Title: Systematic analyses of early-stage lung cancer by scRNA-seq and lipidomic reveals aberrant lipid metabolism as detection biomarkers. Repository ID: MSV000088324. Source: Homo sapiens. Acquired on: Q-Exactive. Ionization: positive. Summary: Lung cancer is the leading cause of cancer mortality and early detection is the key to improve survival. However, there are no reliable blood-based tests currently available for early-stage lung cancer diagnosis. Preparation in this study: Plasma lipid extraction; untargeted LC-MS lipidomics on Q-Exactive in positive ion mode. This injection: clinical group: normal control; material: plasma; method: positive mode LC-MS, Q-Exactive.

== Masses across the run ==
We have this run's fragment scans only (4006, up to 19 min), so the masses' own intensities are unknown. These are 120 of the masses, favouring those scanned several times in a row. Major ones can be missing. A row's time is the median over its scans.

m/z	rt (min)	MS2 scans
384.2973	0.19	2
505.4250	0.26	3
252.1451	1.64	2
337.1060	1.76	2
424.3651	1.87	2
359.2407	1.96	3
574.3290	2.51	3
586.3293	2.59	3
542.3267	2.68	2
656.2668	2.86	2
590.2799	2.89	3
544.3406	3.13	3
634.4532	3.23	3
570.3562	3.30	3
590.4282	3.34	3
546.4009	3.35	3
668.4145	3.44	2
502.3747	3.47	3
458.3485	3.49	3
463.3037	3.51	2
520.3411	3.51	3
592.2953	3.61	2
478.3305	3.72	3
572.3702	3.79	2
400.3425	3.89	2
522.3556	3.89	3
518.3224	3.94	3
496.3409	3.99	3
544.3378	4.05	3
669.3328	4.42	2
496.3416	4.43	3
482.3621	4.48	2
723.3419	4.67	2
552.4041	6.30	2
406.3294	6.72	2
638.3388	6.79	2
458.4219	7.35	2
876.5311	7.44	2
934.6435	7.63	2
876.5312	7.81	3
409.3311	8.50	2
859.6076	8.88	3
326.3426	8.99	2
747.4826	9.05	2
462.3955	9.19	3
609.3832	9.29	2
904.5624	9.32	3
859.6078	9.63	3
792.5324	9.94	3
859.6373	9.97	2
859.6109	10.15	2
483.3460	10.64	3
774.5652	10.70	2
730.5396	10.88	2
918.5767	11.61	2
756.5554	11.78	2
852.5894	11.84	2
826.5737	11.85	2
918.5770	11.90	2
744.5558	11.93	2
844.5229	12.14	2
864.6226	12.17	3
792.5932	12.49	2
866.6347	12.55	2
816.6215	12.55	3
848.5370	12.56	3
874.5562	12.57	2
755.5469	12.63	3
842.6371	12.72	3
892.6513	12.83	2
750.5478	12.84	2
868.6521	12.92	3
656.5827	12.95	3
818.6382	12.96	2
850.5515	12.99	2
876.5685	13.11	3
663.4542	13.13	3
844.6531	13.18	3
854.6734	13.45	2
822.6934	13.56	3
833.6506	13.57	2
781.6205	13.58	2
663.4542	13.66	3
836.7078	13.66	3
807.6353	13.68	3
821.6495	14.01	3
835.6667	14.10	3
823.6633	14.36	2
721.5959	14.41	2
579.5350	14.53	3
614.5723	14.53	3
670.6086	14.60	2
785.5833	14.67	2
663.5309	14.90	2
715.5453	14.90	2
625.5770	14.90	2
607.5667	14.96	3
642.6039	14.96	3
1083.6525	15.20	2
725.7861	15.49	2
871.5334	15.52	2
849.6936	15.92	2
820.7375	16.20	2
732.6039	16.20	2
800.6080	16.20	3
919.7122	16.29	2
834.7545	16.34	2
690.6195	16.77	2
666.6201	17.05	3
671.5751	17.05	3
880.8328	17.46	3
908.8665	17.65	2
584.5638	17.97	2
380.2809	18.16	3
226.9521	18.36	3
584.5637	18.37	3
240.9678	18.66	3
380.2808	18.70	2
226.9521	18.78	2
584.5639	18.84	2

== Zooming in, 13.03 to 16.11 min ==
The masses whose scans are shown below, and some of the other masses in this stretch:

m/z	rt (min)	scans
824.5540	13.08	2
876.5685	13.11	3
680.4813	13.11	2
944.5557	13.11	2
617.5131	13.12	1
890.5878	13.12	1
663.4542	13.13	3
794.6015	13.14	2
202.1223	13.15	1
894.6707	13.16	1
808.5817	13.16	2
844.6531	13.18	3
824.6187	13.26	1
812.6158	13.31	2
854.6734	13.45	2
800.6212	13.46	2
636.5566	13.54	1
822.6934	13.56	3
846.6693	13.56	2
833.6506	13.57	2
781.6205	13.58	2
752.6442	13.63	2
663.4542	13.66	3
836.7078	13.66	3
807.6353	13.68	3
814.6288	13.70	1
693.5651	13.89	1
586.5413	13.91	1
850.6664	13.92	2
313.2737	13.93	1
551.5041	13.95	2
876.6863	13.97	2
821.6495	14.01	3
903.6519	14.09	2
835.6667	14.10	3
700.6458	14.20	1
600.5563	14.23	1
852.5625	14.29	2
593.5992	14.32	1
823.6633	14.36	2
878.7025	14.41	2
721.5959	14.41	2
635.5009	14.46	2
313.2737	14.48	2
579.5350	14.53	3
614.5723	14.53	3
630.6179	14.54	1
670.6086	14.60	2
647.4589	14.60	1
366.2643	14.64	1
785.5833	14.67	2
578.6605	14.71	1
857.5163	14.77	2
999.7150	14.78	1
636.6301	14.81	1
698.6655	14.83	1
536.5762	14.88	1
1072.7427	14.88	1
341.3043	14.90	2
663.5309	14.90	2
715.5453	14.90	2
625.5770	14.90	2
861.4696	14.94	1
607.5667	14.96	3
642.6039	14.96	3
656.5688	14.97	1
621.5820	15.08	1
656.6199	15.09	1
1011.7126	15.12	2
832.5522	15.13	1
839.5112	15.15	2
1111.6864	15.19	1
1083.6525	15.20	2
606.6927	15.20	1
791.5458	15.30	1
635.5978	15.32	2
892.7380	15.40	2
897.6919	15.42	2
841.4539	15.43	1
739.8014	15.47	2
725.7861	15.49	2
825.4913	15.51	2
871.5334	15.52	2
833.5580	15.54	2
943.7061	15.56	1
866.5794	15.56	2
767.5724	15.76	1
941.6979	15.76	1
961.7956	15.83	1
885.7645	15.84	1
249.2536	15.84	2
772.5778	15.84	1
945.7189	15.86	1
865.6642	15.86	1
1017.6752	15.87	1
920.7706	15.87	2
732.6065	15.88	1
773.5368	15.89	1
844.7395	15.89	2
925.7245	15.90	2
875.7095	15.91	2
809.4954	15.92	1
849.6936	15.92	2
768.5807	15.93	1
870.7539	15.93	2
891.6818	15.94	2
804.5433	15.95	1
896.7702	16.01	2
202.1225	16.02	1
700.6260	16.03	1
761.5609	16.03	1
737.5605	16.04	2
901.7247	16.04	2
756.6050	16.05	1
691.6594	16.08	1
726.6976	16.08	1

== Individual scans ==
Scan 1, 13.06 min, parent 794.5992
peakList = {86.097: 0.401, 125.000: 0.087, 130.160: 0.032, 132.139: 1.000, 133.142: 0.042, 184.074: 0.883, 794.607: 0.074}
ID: Fragments with one fitting formula: 132.139 C7H18NO+, 86.097 C5H12N+.

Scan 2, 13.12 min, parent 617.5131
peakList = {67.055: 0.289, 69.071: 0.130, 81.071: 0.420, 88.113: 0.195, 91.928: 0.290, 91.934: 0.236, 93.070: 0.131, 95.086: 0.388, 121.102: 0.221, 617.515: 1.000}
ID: Ion formula probably C39H69O5+.
Annotated peaks:
617.515 = C39H69O5+ precursor
121.102 = C9H13+
95.086 = C7H11+
93.070 = C7H9+
81.071 = C6H9+
69.071 = C5H9+
67.055 = C5H7+

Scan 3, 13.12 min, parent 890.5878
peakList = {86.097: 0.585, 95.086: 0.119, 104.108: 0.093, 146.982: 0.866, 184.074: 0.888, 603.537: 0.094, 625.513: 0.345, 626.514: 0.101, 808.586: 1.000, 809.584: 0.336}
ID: Fragments with one fitting formula: 104.108 C5H14NO+, 95.086 C7H11+, 86.097 C5H12N+.

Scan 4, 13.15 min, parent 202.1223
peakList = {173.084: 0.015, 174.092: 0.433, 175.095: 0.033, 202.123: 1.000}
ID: [M+H]+ of C13H15NO; best candidate, uncertain: 6-ethoxy-2,4-dimethylquinoline, CCOc1ccc2nc(C)cc(C)c2c1. (p = 0.67).
Annotated peaks:
202.123 = C13H16NO+ precursor
174.092 = C11H12NO+ (C2H4 lost)
Ranked candidates for C13H15NO [M+H]+:
6-ethoxy-2,4-dimethylquinoline, CCOc1ccc2nc(C)cc(C)c2c1 (0.67)
other (0.33)

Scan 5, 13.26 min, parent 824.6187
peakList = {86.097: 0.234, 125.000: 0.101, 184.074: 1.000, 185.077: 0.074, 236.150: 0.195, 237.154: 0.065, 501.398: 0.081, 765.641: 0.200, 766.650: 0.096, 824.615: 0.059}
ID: The ion is C47H87NO8P+. A better scan would help confirm this. (p = 0.97).
Annotated peaks:
824.615 = C47H87NO8P+ precursor
501.398 = C32H53O4+
236.150 = C10H22NO5+
184.074 = C5H15NO4P+
125.000 = C2H6O4P+
86.097 = C5H12N+

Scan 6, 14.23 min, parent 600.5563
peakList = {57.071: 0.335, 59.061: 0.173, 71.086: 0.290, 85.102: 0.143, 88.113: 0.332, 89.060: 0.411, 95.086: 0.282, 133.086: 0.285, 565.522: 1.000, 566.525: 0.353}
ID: The ion is C36H74NO5+. (p = 1.00). Class: Glycerolipids.
Annotated peaks:
565.522 = C36H69O4+ (H2O + NH3 lost)
95.086 = C7H11+
85.102 = C6H13+
71.086 = C5H11+
57.071 = C4H9+

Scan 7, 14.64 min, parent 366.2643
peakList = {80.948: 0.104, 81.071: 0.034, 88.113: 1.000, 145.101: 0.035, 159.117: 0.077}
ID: Ion formula probably C21H36NO4+. (p = 0.85).
Annotated peaks:
159.117 = C12H15+
88.113 = C5H14N+

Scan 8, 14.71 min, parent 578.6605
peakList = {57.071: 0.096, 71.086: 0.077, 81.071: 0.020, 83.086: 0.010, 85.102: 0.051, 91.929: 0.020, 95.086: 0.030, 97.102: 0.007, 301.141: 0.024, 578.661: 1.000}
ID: The ion is C40H84N+. (p = 0.99).
Annotated peaks:
578.661 = C40H84N+ precursor
97.102 = C7H13+
85.102 = C6H13+
83.086 = C6H11+
71.086 = C5H11+
57.071 = C4H9+

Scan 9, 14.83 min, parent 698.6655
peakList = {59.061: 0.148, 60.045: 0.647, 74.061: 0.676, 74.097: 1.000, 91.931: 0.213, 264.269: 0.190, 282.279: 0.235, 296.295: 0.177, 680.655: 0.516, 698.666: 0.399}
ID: Likely formula C43H87NO5 ([M+H]+, ion C43H88NO5+). (p = 0.90).
Annotated peaks:
698.666 = C43H88NO5+ precursor
680.655 = C43H86NO4+ (H2O lost)
296.295 = C19H38NO+
282.279 = C18H36NO+
264.269 = C18H34N+
74.097 = C4H12N+
74.061 = C3H8NO+
60.045 = C2H6NO+

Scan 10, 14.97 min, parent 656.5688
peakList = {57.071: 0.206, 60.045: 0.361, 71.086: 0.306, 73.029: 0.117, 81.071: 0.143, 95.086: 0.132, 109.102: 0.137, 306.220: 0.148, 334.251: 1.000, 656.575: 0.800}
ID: Fragments with one fitting formula: 109.102 C8H13+, 95.086 C7H11+, 81.071 C6H9+, 73.029 C3H5O2+, 71.086 C5H11+, 60.045 C2H6NO+, 57.071 C4H9+.

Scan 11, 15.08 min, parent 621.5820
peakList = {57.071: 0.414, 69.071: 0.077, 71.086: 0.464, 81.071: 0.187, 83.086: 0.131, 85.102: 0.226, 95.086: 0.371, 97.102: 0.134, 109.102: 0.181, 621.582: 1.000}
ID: Ion formula probably C40H77O4+.
Annotated peaks:
621.582 = C40H77O4+ precursor
109.102 = C8H13+
97.102 = C7H13+
95.086 = C7H11+
85.102 = C6H13+
83.086 = C6H11+
81.071 = C6H9+
71.086 = C5H11+
69.071 = C5H9+
57.071 = C4H9+

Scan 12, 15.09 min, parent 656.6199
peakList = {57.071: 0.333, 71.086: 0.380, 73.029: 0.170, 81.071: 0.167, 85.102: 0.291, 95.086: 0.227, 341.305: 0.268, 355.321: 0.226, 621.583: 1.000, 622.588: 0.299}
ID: Level 3: DG 18:0_19:0 | C40H78O5 | [M+NH4]+.
Annotated peaks:
621.583 = C40H77O4+ (H2O + NH3 lost)
355.321 = C22H43O3+
341.305 = C21H41O3+
95.086 = C7H11+
85.102 = C6H13+
81.071 = C6H9+
73.029 = C3H5O2+
71.086 = C5H11+
57.071 = C4H9+

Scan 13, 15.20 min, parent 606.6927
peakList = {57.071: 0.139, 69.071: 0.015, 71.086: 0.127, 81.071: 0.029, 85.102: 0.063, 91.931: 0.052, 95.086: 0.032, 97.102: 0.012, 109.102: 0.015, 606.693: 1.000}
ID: The ion is C42H88N+. (p = 0.99).
Annotated peaks:
606.693 = C42H88N+ precursor
97.102 = C7H13+
85.102 = C6H13+
71.086 = C5H11+
69.071 = C5H9+
57.071 = C4H9+

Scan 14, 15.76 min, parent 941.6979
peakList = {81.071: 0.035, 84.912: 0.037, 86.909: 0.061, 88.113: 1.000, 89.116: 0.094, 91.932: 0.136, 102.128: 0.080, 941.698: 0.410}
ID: Ion formula probably C59H98KO6+. Another ion of the same compound would help confirm this. Some main peaks are unassigned, so the spectrum may be mixed.

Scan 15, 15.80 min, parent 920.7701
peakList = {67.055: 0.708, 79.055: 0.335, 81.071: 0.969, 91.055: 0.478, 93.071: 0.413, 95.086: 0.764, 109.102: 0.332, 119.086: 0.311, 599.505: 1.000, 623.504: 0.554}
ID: Level 3: TG 56:8 | C59H98O6 | [M+NH4]+. Only the total of carbons and double bonds is known.
Annotated peaks:
623.504 = C41H67O4+
599.505 = C39H67O4+
119.086 = C9H11+
109.102 = C8H13+
95.086 = C7H11+
93.071 = C7H9+
91.055 = C7H7+
81.071 = C6H9+
79.055 = C6H7+
67.055 = C5H7+

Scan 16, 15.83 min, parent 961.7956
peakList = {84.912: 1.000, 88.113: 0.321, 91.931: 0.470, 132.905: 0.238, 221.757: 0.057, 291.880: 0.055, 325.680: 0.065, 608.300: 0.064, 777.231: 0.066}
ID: The ion is C61H105N2O6+. Another ion of the same compound would help confirm this. Some main peaks are unassigned, so the spectrum may be mixed.

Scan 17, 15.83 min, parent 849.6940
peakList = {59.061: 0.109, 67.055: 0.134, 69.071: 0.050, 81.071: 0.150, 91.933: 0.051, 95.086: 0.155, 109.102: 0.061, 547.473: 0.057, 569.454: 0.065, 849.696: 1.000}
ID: Ion formula probably C53H94NaO6+.
Annotated peaks:
849.696 = C53H94NaO6+ precursor
569.454 = C35H62NaO4+
109.102 = C8H13+
95.086 = C7H11+
81.071 = C6H9+
69.071 = C5H9+
67.055 = C5H7+

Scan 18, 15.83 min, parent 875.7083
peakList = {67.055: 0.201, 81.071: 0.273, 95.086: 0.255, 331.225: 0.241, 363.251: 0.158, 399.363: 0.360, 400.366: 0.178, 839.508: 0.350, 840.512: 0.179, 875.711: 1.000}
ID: Ion formula probably C55H96NaO6+.
Annotated peaks:
875.711 = C55H96NaO6+ precursor
363.251 = C20H36NaO4+
331.225 = C19H32NaO3+
95.086 = C7H11+
81.071 = C6H9+
67.055 = C5H7+

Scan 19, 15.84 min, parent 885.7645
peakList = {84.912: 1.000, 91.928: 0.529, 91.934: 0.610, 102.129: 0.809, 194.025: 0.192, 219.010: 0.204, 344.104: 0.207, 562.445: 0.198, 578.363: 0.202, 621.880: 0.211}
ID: The ion is C55H101N2O6+. Another ion of the same compound would help confirm this.

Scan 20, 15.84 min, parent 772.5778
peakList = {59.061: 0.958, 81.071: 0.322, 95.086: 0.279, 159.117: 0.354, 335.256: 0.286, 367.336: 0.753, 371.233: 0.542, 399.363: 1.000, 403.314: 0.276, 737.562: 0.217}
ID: Fragments with one fitting formula: 95.086 C7H11+, 81.071 C6H9+, 59.061 C2H7N2+.

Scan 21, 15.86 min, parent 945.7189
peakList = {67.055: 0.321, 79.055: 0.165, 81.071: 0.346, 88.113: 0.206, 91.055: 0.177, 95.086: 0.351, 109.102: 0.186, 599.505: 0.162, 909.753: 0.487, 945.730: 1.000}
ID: Fragments with one fitting formula: 109.102 C8H13+, 95.086 C7H11+, 91.055 C7H7+, 88.113 C5H14N+, 81.071 C6H9+, 79.055 C6H7+, 67.055 C5H7+. Possible markers: 91.055 (benzyl or tropylium).

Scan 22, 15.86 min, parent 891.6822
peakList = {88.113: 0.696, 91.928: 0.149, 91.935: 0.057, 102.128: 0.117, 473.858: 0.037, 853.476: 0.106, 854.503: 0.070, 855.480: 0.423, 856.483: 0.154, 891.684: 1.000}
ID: Fragments with one fitting formula: 102.128 C6H16N+, 88.113 C5H14N+.

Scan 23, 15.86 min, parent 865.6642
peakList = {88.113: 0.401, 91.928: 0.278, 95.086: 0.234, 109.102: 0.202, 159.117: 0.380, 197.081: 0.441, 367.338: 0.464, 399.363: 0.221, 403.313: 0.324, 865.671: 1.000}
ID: Fragments with one fitting formula: 159.117 C12H15+, 109.102 C8H13+, 95.086 C7H11+, 88.113 C5H14N+.

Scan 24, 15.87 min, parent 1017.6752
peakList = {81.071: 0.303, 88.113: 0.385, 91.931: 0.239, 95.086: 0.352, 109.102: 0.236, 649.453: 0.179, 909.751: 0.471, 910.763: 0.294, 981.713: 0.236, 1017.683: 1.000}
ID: Fragments with one fitting formula: 109.102 C8H13+, 95.086 C7H11+, 88.113 C5H14N+, 81.071 C6H9+.

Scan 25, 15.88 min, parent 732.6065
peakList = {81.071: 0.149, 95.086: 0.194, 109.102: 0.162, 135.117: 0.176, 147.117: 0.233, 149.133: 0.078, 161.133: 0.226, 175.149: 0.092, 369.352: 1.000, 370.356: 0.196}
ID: Fragments with one fitting formula: 161.133 C12H17+, 149.133 C11H17+, 135.117 C10H15+, 109.102 C8H13+, 95.086 C7H11+, 81.071 C6H9+.

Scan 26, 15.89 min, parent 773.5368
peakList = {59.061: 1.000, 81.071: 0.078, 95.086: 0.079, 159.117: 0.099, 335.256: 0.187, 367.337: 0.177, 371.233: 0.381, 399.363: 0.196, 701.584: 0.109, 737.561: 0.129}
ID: Precursor loses HCl to 737.561. Fragments with one fitting formula: 95.086 C7H11+, 81.071 C6H9+, 59.061 C2H7N2+.

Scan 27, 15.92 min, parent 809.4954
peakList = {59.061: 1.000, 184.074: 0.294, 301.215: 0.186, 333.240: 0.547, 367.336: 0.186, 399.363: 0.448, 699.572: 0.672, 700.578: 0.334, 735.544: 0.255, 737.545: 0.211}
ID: Fragments with one fitting formula: 59.061 C2H7N2+.

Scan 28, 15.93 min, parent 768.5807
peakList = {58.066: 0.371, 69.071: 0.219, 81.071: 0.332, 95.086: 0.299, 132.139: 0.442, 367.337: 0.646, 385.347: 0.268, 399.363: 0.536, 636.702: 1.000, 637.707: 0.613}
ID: Fragments with one fitting formula: 132.139 C7H18NO+, 95.086 C7H11+, 81.071 C6H9+, 69.071 C5H9+, 58.066 C3H8N+.

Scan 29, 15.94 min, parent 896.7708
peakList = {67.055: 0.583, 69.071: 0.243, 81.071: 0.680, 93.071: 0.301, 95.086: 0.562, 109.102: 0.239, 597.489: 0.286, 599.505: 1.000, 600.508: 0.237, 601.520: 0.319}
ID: [M+NH4]+ of TG 54:6, C57H98O6 (rule-based lipid annotation). Sum composition; the individual chains are not resolved.
Annotated peaks:
601.520 = C39H69O4+
599.505 = C39H67O4+
597.489 = C39H65O4+
109.102 = C8H13+
95.086 = C7H11+
93.071 = C7H9+
81.071 = C6H9+
69.071 = C5H9+
67.055 = C5H7+

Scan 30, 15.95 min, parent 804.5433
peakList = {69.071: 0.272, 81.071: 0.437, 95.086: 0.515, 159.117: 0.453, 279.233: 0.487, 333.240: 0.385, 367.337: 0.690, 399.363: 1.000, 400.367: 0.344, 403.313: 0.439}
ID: Fragments with one fitting formula: 159.117 C12H15+, 95.086 C7H11+, 81.071 C6H9+, 69.071 C5H9+.

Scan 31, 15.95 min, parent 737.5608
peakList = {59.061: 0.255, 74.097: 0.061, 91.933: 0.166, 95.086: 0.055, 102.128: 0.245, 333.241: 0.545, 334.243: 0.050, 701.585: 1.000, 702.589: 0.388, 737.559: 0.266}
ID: Precursor loses HCl to 701.585. Fragments with one fitting formula: 102.128 C6H16N+, 95.086 C7H11+, 74.097 C4H12N+, 59.061 C2H7N2+.

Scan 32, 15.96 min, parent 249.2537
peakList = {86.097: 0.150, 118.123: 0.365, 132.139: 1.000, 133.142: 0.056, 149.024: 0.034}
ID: Fragments with one fitting formula: 132.139 C7H18NO+, 118.123 C6H16NO+.

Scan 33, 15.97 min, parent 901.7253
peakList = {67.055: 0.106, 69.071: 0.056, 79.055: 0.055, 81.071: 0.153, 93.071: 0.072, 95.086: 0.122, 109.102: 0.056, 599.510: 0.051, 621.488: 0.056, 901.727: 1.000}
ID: Elutes with scan 29, and together they fit one molecule, C57H98O6, as [M+NH4]+ there and [M+Na]+ here. That would make the ion C57H98NaO6+.
Annotated peaks:
901.727 = C57H98NaO6+ precursor
599.510 = C39H67O4+
109.102 = C8H13+
95.086 = C7H11+
93.071 = C7H9+
81.071 = C6H9+
79.055 = C6H7+
69.071 = C5H9+
67.055 = C5H7+

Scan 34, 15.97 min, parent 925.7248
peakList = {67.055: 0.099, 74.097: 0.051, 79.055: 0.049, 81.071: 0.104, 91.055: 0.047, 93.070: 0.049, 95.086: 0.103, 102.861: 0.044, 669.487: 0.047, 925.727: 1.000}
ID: Appears at about the same time as scan 15, and the two masses fit one molecule, C59H98O6, as [M+NH4]+ there and [M+Na]+ here. The ion is then C59H98NaO6+.
Annotated peaks:
925.727 = C59H98NaO6+ precursor
669.487 = C43H66NaO4+
95.086 = C7H11+
93.070 = C7H9+
91.055 = C7H7+
81.071 = C6H9+
79.055 = C6H7+
67.055 = C5H7+

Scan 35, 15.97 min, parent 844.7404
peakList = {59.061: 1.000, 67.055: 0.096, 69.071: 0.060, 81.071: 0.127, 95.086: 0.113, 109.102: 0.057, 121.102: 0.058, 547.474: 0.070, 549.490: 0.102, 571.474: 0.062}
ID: The ion is C53H98NO6+. Some main peaks are unassigned, so the spectrum may be mixed.

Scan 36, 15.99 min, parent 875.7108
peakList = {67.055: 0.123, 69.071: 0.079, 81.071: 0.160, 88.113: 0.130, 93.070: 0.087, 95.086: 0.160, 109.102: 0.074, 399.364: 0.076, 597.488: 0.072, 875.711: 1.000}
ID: Ion formula probably C55H96NaO6+.
Annotated peaks:
875.711 = C55H96NaO6+ precursor
109.102 = C8H13+
95.086 = C7H11+
93.070 = C7H9+
81.071 = C6H9+
69.071 = C5H9+
67.055 = C5H7+

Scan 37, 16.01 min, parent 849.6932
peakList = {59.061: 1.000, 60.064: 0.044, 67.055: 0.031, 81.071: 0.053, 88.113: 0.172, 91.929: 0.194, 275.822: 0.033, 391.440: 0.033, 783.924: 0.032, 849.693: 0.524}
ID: Ion formula probably C53H94NaO6+. A better scan would help confirm this. Some main peaks are unassigned, so the spectrum may be mixed.

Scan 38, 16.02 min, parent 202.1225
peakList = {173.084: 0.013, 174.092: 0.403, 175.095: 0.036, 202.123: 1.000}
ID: [M+H]+ of C13H15NO; best candidate, uncertain: 6-ethoxy-2,4-dimethylquinoline, CCOc1ccc2nc(C)cc(C)c2c1. (p = 0.66).
Annotated peaks:
202.123 = C13H16NO+ precursor
174.092 = C11H12NO+ (C2H4 lost)
Ranked candidates for C13H15NO [M+H]+:
6-ethoxy-2,4-dimethylquinoline, CCOc1ccc2nc(C)cc(C)c2c1 (0.66)
other (0.34)

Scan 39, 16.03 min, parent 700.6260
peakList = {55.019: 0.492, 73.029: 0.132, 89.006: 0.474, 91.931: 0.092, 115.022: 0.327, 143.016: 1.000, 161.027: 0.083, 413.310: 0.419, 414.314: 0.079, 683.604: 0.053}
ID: Ion formula probably C42H86NO4S+. (p = 0.58).
Annotated peaks:
683.604 = C42H83O4S+ (NH3 lost)
143.016 = C6H7O2S+
115.022 = C5H7OS+
89.006 = C3H5OS+
73.029 = C3H5O2+
55.019 = C3H3O+
Ranked candidates for C42H82O4S [M+NH4]+:
CC(C)CCCCCCCCCCCCCCCOC(=O)CCSCCC(=O)OCCCCCCCCCCCCCCCC(C)C (0.20)
octadecyl 3-(3-octadecoxy-3-oxopropyl)sulfanylpropanoate, CCCCCCCCCCCCCCCCCCOC(=O)CCSCCC(=O)OCCCCCCCCCCCCCCCCCC (0.11)
CCCCCCCCC(CCCCCCCC)COC(=O)CCSCCC(=O)OCC(CCCCCCCC)CCCCCCCC (0.07)
other (0.62)

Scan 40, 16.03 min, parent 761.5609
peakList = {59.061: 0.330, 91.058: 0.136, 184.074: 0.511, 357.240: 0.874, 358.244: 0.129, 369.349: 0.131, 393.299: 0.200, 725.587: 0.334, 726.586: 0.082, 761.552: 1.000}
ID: Precursor loses HCl to 725.587. Fragments with one fitting formula: 59.061 C2H7N2+.

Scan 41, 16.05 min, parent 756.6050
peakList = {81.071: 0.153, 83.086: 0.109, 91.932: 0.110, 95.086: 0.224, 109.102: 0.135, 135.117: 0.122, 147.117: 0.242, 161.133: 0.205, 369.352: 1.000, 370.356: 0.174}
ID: Fragments with one fitting formula: 147.117 C11H15+, 135.117 C10H15+, 109.102 C8H13+, 95.086 C7H11+, 83.086 C6H11+, 81.071 C6H9+. Ranked ion formulas (unconfirmed): C43H82NO9+, score 0.10.

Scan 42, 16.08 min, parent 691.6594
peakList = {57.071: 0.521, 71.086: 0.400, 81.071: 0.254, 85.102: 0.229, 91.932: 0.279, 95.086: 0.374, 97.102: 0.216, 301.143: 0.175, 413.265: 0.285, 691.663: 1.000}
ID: Ion formula probably C45H87O4+.
Annotated peaks:
691.663 = C45H87O4+ precursor
97.102 = C7H13+
95.086 = C7H11+
85.102 = C6H13+
81.071 = C6H9+
71.086 = C5H11+
57.071 = C4H9+

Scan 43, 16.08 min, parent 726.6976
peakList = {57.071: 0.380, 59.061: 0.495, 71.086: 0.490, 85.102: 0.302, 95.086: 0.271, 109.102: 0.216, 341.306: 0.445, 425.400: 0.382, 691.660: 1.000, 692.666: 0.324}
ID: Lipid: DG 18:0_24:0 (C45H88O5, [M+NH4]+).
Annotated peaks:
691.660 = C45H87O4+ (H2O + NH3 lost)
425.400 = C27H53O3+
341.306 = C21H41O3+
109.102 = C8H13+
95.086 = C7H11+
85.102 = C6H13+
71.086 = C5H11+
57.071 = C4H9+

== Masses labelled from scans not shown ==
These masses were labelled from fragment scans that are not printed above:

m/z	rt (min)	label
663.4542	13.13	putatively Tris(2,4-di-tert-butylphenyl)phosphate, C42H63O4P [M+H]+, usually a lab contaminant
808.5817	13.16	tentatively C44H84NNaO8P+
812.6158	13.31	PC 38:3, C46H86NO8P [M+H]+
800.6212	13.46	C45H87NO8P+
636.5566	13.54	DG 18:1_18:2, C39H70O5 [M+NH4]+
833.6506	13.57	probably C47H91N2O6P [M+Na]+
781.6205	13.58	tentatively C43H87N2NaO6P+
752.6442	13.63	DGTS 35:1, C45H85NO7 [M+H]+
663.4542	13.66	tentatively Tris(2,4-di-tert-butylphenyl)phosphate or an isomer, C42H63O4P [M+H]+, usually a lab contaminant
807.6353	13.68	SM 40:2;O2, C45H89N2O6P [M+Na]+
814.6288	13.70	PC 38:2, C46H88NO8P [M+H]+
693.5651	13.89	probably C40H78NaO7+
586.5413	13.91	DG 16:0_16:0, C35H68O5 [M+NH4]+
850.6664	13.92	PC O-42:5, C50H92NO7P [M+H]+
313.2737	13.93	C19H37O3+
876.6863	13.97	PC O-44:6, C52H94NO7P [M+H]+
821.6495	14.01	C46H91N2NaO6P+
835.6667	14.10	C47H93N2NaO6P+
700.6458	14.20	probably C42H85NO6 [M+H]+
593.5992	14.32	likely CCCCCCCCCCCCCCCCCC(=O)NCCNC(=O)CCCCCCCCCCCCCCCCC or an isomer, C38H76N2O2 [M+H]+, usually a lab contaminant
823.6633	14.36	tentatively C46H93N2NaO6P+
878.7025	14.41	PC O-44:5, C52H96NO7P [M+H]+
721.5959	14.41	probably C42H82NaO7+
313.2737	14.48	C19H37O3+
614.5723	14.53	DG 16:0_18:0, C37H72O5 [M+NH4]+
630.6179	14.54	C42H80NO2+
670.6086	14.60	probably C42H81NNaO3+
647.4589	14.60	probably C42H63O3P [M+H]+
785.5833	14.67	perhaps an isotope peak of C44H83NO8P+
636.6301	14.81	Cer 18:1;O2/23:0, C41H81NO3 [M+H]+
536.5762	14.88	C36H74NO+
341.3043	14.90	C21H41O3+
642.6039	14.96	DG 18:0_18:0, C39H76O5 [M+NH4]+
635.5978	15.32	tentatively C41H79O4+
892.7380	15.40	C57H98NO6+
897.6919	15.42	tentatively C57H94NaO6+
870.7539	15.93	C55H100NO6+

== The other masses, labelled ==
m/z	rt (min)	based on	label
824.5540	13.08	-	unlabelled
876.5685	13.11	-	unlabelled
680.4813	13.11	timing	probably [M+NH4]+ of the molecule that gives 663.4542 (putatively Tris(2,4-di-tert-butylphenyl)phosphate), usually a lab contaminant
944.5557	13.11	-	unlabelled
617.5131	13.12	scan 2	tentatively C39H69O5+
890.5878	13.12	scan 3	unlabelled
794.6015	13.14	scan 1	unlabelled
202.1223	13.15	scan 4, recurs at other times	tentatively 6-ethoxy-2,4-dimethylquinoline, C13H15NO [M+H]+ (perhaps background, or a peak's tail)
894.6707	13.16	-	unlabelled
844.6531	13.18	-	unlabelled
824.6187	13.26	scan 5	probably C47H87NO8P+
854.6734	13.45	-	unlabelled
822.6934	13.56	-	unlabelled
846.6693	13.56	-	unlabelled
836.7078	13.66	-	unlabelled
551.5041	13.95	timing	probably [M+H-H2O]+ of the molecule that gives 586.5413 (DG 16:0_16:0)
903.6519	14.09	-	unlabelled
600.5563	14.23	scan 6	C36H74NO5+
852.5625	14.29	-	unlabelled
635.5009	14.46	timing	probably [M+K]+ of the molecule that gives 614.5723 (DG 16:0_18:0)
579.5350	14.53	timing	probably [M+H-H2O]+ of the molecule that gives 614.5723 (DG 16:0_18:0)
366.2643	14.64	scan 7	tentatively C21H36NO4+
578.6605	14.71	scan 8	C40H84N+
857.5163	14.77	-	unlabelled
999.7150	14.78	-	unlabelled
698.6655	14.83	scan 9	probably C43H87NO5 [M+H]+
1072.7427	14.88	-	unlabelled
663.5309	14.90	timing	probably [M+K]+ of the molecule that gives 642.6039 (DG 18:0_18:0)
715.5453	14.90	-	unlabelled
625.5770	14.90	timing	probably [M+H]+ of the molecule that gives 642.6039 (DG 18:0_18:0)
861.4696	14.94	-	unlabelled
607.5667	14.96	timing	probably [M+H-H2O]+ of the molecule that gives 642.6039 (DG 18:0_18:0)
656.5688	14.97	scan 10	unlabelled
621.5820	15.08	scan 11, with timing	probably [M+H-H2O]+ of the molecule that gives 656.6199 (DG 18:0_19:0)
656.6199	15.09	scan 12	DG 18:0_19:0, C40H78O5 [M+NH4]+
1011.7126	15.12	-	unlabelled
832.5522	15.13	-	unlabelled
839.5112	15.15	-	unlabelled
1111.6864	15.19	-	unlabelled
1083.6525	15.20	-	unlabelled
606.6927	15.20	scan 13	C42H88N+
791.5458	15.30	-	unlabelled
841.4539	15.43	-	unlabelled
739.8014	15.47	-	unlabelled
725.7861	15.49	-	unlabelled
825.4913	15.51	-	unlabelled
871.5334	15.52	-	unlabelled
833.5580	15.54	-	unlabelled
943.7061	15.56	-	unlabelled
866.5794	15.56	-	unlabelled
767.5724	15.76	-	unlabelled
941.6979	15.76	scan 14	tentatively C59H98KO6+ (the spectrum may be mixed)
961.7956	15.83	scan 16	probably C61H105N2O6+ (the spectrum may be mixed)
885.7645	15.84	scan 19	probably C55H101N2O6+
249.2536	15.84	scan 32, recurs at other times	unlabelled (perhaps background, or a peak's tail)
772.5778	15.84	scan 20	unlabelled
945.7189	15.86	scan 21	unlabelled
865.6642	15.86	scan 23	unlabelled
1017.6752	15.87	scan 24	unlabelled
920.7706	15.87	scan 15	TG 56:8, C59H98O6 [M+NH4]+
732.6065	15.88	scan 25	unlabelled
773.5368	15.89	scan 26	unlabelled
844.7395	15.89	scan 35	probably C53H98NO6+ (the spectrum may be mixed)
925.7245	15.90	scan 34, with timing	probably [M+Na]+ of the molecule that gives 920.7706 (TG 56:8)
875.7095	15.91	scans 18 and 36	tentatively C55H96NaO6+
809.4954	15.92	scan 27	unlabelled
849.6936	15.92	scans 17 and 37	tentatively C53H94NaO6+
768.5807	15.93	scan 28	unlabelled
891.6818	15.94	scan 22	unlabelled
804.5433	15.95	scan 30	unlabelled
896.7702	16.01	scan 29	TG 54:6, C57H98O6 [M+NH4]+
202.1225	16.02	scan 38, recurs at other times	tentatively 6-ethoxy-2,4-dimethylquinoline, C13H15NO [M+H]+ (perhaps background, or a peak's tail)
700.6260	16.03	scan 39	tentatively C42H86NO4S+
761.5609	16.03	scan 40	unlabelled
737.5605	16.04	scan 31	unlabelled
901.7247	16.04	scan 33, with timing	probably [M+Na]+ of the molecule that gives 896.7702 (TG 54:6)
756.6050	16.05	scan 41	unlabelled
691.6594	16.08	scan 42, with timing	probably [M+H-H2O]+ of the molecule that gives 726.6976 (DG 18:0_24:0)
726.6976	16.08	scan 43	DG 18:0_24:0, C45H88O5 [M+NH4]+

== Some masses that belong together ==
- At 13.13 min, 2 masses probably come from one molecule, putatively Tris(2,4-di-tert-butylphenyl)phosphate (C42H63O4P), usually a lab contaminant: 663.4542 [M+H]+ and 680.4813 [M+NH4]+.
- At 13.91 min, 2 masses probably come from one molecule, DG 16:0_16:0 (C35H68O5): 586.5413 [M+NH4]+ and 551.5041 [M+H-H2O]+.
- At 14.53 min, 3 masses probably come from one molecule, DG 16:0_18:0 (C37H72O5): 614.5723 [M+NH4]+, 635.5009 [M+K]+ and 579.5350 [M+H-H2O]+.
- At 14.96 min, 4 masses probably come from one molecule, DG 18:0_18:0 (C39H76O5): 642.6039 [M+NH4]+, 625.5770 [M+H]+, 663.5309 [M+K]+ and 607.5667 [M+H-H2O]+.
- At 15.09 min, 2 masses probably come from one molecule, DG 18:0_19:0 (C40H78O5): 656.6199 [M+NH4]+ and 621.5820 [M+H-H2O]+.
- At 15.87 min, 2 masses probably come from one molecule, TG 56:8 (C59H98O6): 920.7706 [M+NH4]+ and 925.7245 [M+Na]+.
- At 16.01 min, 2 masses probably come from one molecule, TG 54:6 (C57H98O6): 896.7702 [M+NH4]+ and 901.7247 [M+Na]+.
- At 16.08 min, 2 masses probably come from one molecule, DG 18:0_24:0 (C45H88O5): 726.6976 [M+NH4]+ and 691.6594 [M+H-H2O]+.